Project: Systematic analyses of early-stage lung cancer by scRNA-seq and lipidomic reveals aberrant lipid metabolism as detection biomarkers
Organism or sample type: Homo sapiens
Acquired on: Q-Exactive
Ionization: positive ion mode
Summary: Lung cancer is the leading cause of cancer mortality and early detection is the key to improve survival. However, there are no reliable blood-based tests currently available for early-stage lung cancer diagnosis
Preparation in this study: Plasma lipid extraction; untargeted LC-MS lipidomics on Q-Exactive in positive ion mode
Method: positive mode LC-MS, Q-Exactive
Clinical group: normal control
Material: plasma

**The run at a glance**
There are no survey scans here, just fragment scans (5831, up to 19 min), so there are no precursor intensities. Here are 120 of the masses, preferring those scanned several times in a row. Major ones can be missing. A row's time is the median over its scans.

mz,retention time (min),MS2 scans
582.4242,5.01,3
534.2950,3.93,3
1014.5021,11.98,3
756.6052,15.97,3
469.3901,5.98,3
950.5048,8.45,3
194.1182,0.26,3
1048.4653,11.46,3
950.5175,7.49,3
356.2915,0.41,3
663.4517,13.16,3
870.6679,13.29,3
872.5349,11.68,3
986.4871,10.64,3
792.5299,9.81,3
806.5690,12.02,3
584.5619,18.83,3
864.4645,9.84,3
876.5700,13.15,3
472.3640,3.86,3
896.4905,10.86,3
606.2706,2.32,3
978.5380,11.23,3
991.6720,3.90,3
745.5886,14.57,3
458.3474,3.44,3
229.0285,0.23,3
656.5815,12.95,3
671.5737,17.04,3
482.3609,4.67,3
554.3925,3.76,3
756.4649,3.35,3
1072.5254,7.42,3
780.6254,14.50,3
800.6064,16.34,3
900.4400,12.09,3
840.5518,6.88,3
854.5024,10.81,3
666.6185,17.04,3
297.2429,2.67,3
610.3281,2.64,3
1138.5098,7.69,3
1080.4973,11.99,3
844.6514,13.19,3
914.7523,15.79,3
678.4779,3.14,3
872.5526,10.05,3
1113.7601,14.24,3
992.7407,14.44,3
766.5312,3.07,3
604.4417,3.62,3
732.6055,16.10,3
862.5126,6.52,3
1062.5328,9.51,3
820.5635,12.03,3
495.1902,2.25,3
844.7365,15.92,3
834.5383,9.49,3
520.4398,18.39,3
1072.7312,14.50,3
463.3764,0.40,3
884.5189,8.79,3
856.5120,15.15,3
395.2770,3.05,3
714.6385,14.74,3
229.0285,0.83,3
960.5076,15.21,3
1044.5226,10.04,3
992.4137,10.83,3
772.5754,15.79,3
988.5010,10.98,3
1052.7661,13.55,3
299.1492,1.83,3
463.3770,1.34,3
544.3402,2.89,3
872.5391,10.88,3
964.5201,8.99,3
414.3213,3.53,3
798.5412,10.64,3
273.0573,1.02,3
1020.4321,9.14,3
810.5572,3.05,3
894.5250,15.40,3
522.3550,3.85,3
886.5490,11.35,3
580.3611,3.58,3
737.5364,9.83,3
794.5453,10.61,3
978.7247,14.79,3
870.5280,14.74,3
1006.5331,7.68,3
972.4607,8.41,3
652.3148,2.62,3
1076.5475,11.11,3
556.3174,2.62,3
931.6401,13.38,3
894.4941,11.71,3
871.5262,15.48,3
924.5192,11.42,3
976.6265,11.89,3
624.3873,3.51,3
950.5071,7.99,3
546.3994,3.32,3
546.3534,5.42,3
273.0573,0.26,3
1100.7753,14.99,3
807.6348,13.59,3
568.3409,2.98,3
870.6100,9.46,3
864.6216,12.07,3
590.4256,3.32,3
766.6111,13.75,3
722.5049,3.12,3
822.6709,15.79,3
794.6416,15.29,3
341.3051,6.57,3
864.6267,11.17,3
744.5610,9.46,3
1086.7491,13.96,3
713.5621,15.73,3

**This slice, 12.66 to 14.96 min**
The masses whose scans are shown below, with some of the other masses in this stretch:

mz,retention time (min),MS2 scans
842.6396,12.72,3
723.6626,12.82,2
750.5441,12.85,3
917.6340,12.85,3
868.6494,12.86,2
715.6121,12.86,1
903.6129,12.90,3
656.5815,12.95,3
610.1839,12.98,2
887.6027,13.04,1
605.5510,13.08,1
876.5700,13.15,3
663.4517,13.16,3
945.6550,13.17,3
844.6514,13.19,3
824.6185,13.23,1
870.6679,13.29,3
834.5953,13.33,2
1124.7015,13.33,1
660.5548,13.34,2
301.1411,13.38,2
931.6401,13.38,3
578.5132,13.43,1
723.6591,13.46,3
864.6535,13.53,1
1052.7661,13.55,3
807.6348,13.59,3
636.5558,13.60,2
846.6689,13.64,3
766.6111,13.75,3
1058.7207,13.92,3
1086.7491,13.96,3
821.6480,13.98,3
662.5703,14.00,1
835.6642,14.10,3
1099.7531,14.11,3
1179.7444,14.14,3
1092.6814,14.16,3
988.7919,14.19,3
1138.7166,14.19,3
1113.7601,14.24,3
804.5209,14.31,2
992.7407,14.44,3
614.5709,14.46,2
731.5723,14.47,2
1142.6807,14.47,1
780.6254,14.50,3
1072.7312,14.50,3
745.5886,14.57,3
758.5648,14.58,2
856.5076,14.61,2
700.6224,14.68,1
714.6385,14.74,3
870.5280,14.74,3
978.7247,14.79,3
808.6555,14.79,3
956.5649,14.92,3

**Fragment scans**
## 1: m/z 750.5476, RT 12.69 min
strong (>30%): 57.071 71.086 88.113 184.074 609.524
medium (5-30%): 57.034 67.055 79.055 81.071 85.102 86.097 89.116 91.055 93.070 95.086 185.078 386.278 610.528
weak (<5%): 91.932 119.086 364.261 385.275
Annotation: Best ion formula, uncertain: C43H77NO7P+. A better scan would help confirm this.
Peaks:
57.034 C3H5O+
57.071 C4H9+
67.055 C5H7+
71.086 C5H11+
79.055 C6H7+
81.071 C6H9+
85.102 C6H13+
86.097 C5H12N+
88.113 C5H14N+
91.055 C7H7+
93.070 C7H9+
95.086 C7H11+

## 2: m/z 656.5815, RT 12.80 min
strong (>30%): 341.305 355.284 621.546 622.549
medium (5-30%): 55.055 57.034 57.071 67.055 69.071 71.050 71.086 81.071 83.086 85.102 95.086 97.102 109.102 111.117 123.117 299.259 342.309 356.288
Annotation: Best ion formula, uncertain: C39H78NO6+.
Peaks:
55.055 C4H7+
57.034 C3H5O+
57.071 C4H9+
67.055 C5H7+
69.071 C5H9+
71.050 C4H7O+
71.086 C5H11+
81.071 C6H9+
83.086 C6H11+
85.102 C6H13+
95.086 C7H11+
97.102 C7H13+
109.102 C8H13+
111.117 C8H15+
123.117 C9H15+
299.259 C18H35O3+
341.305 C21H41O3+
355.284 C21H39O4+
621.546 C39H73O5+

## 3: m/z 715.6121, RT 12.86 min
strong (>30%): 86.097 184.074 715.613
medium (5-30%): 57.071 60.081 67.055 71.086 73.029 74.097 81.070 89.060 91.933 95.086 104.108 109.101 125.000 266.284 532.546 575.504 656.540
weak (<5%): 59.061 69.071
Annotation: C41H84N2O5P+; most likely C41H85N2O6P as [M+H-H2O]+. No structure assigned.
Peaks:
57.071 C4H9+
60.081 C3H10N+
67.055 C5H7+
71.086 C5H11+
73.029 C3H5O2+
74.097 C4H12N+
81.070 C6H9+
86.097 C5H12N+
95.086 C7H11+
104.108 C5H14NO+
109.101 C8H13+
125.000 C2H6O4P+
266.284 C18H36N+
532.546 C36H70NO+
656.540 C38H75NO5P+
715.613 precursor

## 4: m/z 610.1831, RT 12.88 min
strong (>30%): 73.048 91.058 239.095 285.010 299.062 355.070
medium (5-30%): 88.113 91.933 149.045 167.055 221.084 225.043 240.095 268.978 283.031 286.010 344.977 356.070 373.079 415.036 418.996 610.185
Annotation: Reads as siloxane background ion.

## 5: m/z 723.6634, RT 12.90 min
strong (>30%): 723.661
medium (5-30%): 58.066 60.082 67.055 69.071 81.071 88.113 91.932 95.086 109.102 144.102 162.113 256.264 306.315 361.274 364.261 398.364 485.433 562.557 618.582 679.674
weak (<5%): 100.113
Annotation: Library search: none. Formula candidates: C44H87N2O5+ 0.12. Mass differences fit CO2 to 679.674. Fragments with one fitting formula: 109.102 C8H13+, 100.113 C6H14N+, 95.086 C7H11+, 88.113 C5H14N+, 81.071 C6H9+, 69.071 C5H9+, 67.055 C5H7+, 60.082 C3H10N+, 58.066 C3H8N+.

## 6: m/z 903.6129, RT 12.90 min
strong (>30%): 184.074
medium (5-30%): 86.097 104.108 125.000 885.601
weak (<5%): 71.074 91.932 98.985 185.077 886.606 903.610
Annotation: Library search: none. No confident formula. Fragments with one fitting formula: 104.108 C5H14NO+, 86.097 C5H12N+.

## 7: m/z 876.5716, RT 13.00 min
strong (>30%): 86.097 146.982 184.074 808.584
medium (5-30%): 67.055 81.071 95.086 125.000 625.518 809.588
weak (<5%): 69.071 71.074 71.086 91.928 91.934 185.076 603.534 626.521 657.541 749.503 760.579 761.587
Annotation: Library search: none. No confident formula. Fragments with one fitting formula: 95.086 C7H11+, 86.097 C5H12N+, 81.071 C6H9+, 67.055 C5H7+.

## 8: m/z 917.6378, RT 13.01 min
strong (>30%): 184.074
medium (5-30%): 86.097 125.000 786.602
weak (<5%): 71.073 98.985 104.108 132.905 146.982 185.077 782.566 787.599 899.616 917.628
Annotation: Best ion formula, uncertain: C50H91N2NaO9P+. Another ion of the same compound would help confirm this.
Peaks:
86.097 C5H12N+

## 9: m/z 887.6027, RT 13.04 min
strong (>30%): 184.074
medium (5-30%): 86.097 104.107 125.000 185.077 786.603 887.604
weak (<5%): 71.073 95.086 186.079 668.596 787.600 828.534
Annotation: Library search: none. No confident formula. Fragments with one fitting formula: 104.107 C5H14NO+, 86.097 C5H12N+.

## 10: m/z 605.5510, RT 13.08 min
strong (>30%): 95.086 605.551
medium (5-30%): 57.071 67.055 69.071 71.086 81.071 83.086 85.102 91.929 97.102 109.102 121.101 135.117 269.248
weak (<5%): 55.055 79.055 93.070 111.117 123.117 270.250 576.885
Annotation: Best ion formula, uncertain: C39H73O4+. Likely class: Glycerolipids.
Peaks:
55.055 C4H7+
57.071 C4H9+
67.055 C5H7+
69.071 C5H9+
71.086 C5H11+
79.055 C6H7+
81.071 C6H9+
83.086 C6H11+
85.102 C6H13+
93.070 C7H9+
95.086 C7H11+
97.102 C7H13+
109.102 C8H13+
111.117 C8H15+
121.101 C9H13+
123.117 C9H15+
135.117 C10H15+
269.248 C17H33O2+
605.551 precursor

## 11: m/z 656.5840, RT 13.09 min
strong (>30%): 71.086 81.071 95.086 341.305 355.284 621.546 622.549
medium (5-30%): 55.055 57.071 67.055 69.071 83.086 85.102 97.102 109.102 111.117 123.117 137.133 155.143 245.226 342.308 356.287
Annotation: Best ion formula, uncertain: C39H78NO6+.
Peaks:
55.055 C4H7+
57.071 C4H9+
67.055 C5H7+
69.071 C5H9+
71.086 C5H11+
81.071 C6H9+
83.086 C6H11+
85.102 C6H13+
95.086 C7H11+
97.102 C7H13+
109.102 C8H13+
111.117 C8H15+
123.117 C9H15+
137.133 C10H17+
155.143 C10H19O+
245.226 C18H29+
341.305 C21H41O3+
355.284 C21H39O4+
621.546 C39H73O5+

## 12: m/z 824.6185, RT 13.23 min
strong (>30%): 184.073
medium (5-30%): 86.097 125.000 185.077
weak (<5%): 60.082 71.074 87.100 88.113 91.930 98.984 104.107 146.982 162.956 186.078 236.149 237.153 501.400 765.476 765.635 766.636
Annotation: C47H87NO8P+; most likely C47H86NO8P as [M+H]+. No structure assigned. Likely class: Glycerophospholipids.
Peaks:
60.082 C3H10N+
86.097 C5H12N+
125.000 C2H6O4P+
236.149 C10H22NO5+

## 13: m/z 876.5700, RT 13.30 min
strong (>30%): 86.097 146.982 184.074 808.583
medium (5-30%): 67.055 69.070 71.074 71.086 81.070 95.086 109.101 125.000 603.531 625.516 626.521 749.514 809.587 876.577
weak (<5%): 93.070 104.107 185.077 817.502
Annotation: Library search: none. No confident formula. Fragments with one fitting formula: 109.101 C8H13+, 95.086 C7H11+, 86.097 C5H12N+, 81.070 C6H9+, 71.086 C5H11+, 69.070 C5H9+, 67.055 C5H7+.

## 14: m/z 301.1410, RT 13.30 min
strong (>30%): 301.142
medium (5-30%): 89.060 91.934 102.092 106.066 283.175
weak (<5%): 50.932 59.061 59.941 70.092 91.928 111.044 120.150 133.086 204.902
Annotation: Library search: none. No confident formula. Fragments with one fitting formula: 106.066 C7H8N+, 89.060 C4H9O2+, 59.061 C2H7N2+. Often a marker: 89.060 (polyethylene glycol unit); isomers are possible.

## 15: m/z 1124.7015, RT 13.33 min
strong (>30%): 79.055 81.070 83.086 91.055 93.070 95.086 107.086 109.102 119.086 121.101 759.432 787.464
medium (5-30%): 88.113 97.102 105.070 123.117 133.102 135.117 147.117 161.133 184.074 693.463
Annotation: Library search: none. No confident formula. Fragments with one fitting formula: 161.133 C12H17+, 147.117 C11H15+, 135.117 C10H15+, 133.102 C10H13+, 123.117 C9H15+, 121.101 C9H13+, 119.086 C9H11+, 109.102 C8H13+, 107.086 C8H11+, 105.070 C8H9+, 97.102 C7H13+, 95.086 C7H11+, 93.070 C7H9+, 91.055 C7H7+, 88.113 C5H14N+, 83.086 C6H11+, 81.070 C6H9+, 79.055 C6H7+. Often a marker: 91.055 (benzyl or tropylium); isomers are possible.

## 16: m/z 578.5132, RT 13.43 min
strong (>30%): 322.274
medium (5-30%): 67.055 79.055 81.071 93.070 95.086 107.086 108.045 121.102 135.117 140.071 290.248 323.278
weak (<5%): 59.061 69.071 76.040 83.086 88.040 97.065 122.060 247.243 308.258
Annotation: Ion formula C36H68NO4+; adduct and structure open.
Peaks:
67.055 C5H7+
69.071 C5H9+
79.055 C6H7+
81.071 C6H9+
88.040 C3H6NO2+
93.070 C7H9+
95.086 C7H11+
107.086 C8H11+
108.045 C6H6NO+
121.102 C9H13+
135.117 C10H15+
140.071 C7H10NO2+
247.243 C18H31+
290.248 C19H32NO+
308.258 C19H34NO2+
322.274 C20H36NO2+

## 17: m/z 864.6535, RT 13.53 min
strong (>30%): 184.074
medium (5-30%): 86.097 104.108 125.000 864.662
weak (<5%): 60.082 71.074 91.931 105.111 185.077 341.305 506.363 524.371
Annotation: C50H91NO8P+; most likely C50H90NO8P as [M+H]+. No structure assigned. Likely class: Glycerophospholipids.
Peaks:
60.082 C3H10N+
86.097 C5H12N+
104.108 C5H14NO+
125.000 C2H6O4P+

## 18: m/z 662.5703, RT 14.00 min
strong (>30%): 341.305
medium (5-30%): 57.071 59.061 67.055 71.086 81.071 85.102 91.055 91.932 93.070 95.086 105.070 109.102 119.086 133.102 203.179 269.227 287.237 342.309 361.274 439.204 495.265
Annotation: Best ion formula, uncertain: C41H76NO5+.
Peaks:
57.071 C4H9+
67.055 C5H7+
71.086 C5H11+
81.071 C6H9+
85.102 C6H13+
91.055 C7H7+
93.070 C7H9+
95.086 C7H11+
105.070 C8H9+
109.102 C8H13+
119.086 C9H11+
133.102 C10H13+
203.179 C15H23+
269.227 C20H29+
287.237 C20H31O+
341.305 C21H41O3+
361.274 C23H37O3+

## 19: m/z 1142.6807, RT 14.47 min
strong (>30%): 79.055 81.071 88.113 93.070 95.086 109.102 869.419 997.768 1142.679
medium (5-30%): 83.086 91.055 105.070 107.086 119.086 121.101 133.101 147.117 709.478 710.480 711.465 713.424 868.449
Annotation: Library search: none. No confident formula. Fragments with one fitting formula: 133.101 C10H13+, 121.101 C9H13+, 119.086 C9H11+, 109.102 C8H13+, 107.086 C8H11+, 105.070 C8H9+, 95.086 C7H11+, 93.070 C7H9+, 91.055 C7H7+, 88.113 C5H14N+, 83.086 C6H11+, 81.071 C6H9+, 79.055 C6H7+. Often a marker: 91.055 (benzyl or tropylium); isomers are possible.

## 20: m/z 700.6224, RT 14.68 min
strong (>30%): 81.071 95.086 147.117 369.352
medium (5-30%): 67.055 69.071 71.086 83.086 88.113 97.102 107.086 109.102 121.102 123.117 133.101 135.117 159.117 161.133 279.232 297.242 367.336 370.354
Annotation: Best ion formula, uncertain: C45H82NO4+.
Peaks:
67.055 C5H7+
69.071 C5H9+
71.086 C5H11+
81.071 C6H9+
83.086 C6H11+
95.086 C7H11+
97.102 C7H13+
107.086 C8H11+
109.102 C8H13+
121.102 C9H13+
123.117 C9H15+
133.101 C10H13+
135.117 C10H15+
147.117 C11H15+
159.117 C12H15+
161.133 C12H17+
279.232 C18H31O2+
297.242 C18H33O3+
367.336 C27H43+
369.352 C27H45+

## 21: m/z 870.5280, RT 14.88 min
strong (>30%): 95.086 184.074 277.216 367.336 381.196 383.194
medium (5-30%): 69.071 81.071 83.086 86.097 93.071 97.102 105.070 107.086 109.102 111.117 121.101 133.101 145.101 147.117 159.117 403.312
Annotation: Best ion formula, uncertain: C47H78NNaO10P+. Another ion of the same compound would help confirm this.
Peaks:
69.071 C5H9+
81.071 C6H9+
83.086 C6H11+
86.097 C5H12N+
93.071 C7H9+
95.086 C7H11+
97.102 C7H13+
105.070 C8H9+
107.086 C8H11+
109.102 C8H13+
111.117 C8H15+
121.101 C9H13+
133.101 C10H13+
145.101 C11H13+
147.117 C11H15+
159.117 C12H15+

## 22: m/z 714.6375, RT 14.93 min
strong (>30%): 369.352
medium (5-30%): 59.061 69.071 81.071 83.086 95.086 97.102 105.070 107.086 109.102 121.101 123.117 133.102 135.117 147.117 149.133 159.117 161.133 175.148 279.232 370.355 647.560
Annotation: Best ion formula, uncertain: C46H84NO4+.
Peaks:
69.071 C5H9+
81.071 C6H9+
83.086 C6H11+
95.086 C7H11+
97.102 C7H13+
105.070 C8H9+
107.086 C8H11+
109.102 C8H13+
121.101 C9H13+
123.117 C9H15+
133.102 C10H13+
135.117 C10H15+
147.117 C11H15+
149.133 C11H17+
159.117 C12H15+
161.133 C12H17+
175.148 C13H19+
279.232 C18H31O2+
369.352 C27H45+

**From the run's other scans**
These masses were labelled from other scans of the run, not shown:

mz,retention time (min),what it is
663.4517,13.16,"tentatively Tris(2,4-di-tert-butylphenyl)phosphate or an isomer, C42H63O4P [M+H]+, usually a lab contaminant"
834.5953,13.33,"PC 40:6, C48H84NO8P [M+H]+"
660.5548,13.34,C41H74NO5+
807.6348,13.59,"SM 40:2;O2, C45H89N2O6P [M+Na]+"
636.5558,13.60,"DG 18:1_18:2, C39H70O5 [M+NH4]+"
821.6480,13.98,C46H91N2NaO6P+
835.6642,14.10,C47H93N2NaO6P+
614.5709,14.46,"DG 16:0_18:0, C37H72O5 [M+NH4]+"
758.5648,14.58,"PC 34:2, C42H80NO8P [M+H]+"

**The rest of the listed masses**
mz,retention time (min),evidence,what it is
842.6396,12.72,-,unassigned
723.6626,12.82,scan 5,unassigned
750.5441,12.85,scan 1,tentatively C43H77NO7P+
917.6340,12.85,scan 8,tentatively C50H91N2NaO9P+
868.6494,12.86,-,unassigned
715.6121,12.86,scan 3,probably C41H85N2O6P [M+H-H2O]+
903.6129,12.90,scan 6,unassigned
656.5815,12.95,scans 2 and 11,tentatively C39H78NO6+
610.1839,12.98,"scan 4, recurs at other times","probably a siloxane background ion (perhaps background, or a peak's tail)"
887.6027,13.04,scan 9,unassigned
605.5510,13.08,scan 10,tentatively C39H73O4+
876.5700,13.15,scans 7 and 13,unassigned
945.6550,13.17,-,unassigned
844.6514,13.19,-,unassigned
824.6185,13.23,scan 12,probably C47H86NO8P [M+H]+
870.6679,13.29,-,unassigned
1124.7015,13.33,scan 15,unassigned
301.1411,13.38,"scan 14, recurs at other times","unassigned (perhaps background, or a peak's tail)"
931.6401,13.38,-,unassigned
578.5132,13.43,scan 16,C36H68NO4+
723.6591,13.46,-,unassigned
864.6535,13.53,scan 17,probably C50H90NO8P [M+H]+
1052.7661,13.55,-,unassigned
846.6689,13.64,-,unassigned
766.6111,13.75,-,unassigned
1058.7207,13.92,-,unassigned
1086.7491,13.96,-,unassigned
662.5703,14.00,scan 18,tentatively C41H76NO5+
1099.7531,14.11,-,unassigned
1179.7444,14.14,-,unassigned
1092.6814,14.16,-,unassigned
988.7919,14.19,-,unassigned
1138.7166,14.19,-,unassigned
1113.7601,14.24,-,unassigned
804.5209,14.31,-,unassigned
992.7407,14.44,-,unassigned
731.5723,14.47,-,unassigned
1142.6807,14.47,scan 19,unassigned
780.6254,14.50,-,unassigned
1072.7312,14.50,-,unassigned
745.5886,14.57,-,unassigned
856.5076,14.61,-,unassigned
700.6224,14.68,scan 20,tentatively C45H82NO4+
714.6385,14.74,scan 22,tentatively C46H84NO4+
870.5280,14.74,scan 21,tentatively C47H78NNaO10P+
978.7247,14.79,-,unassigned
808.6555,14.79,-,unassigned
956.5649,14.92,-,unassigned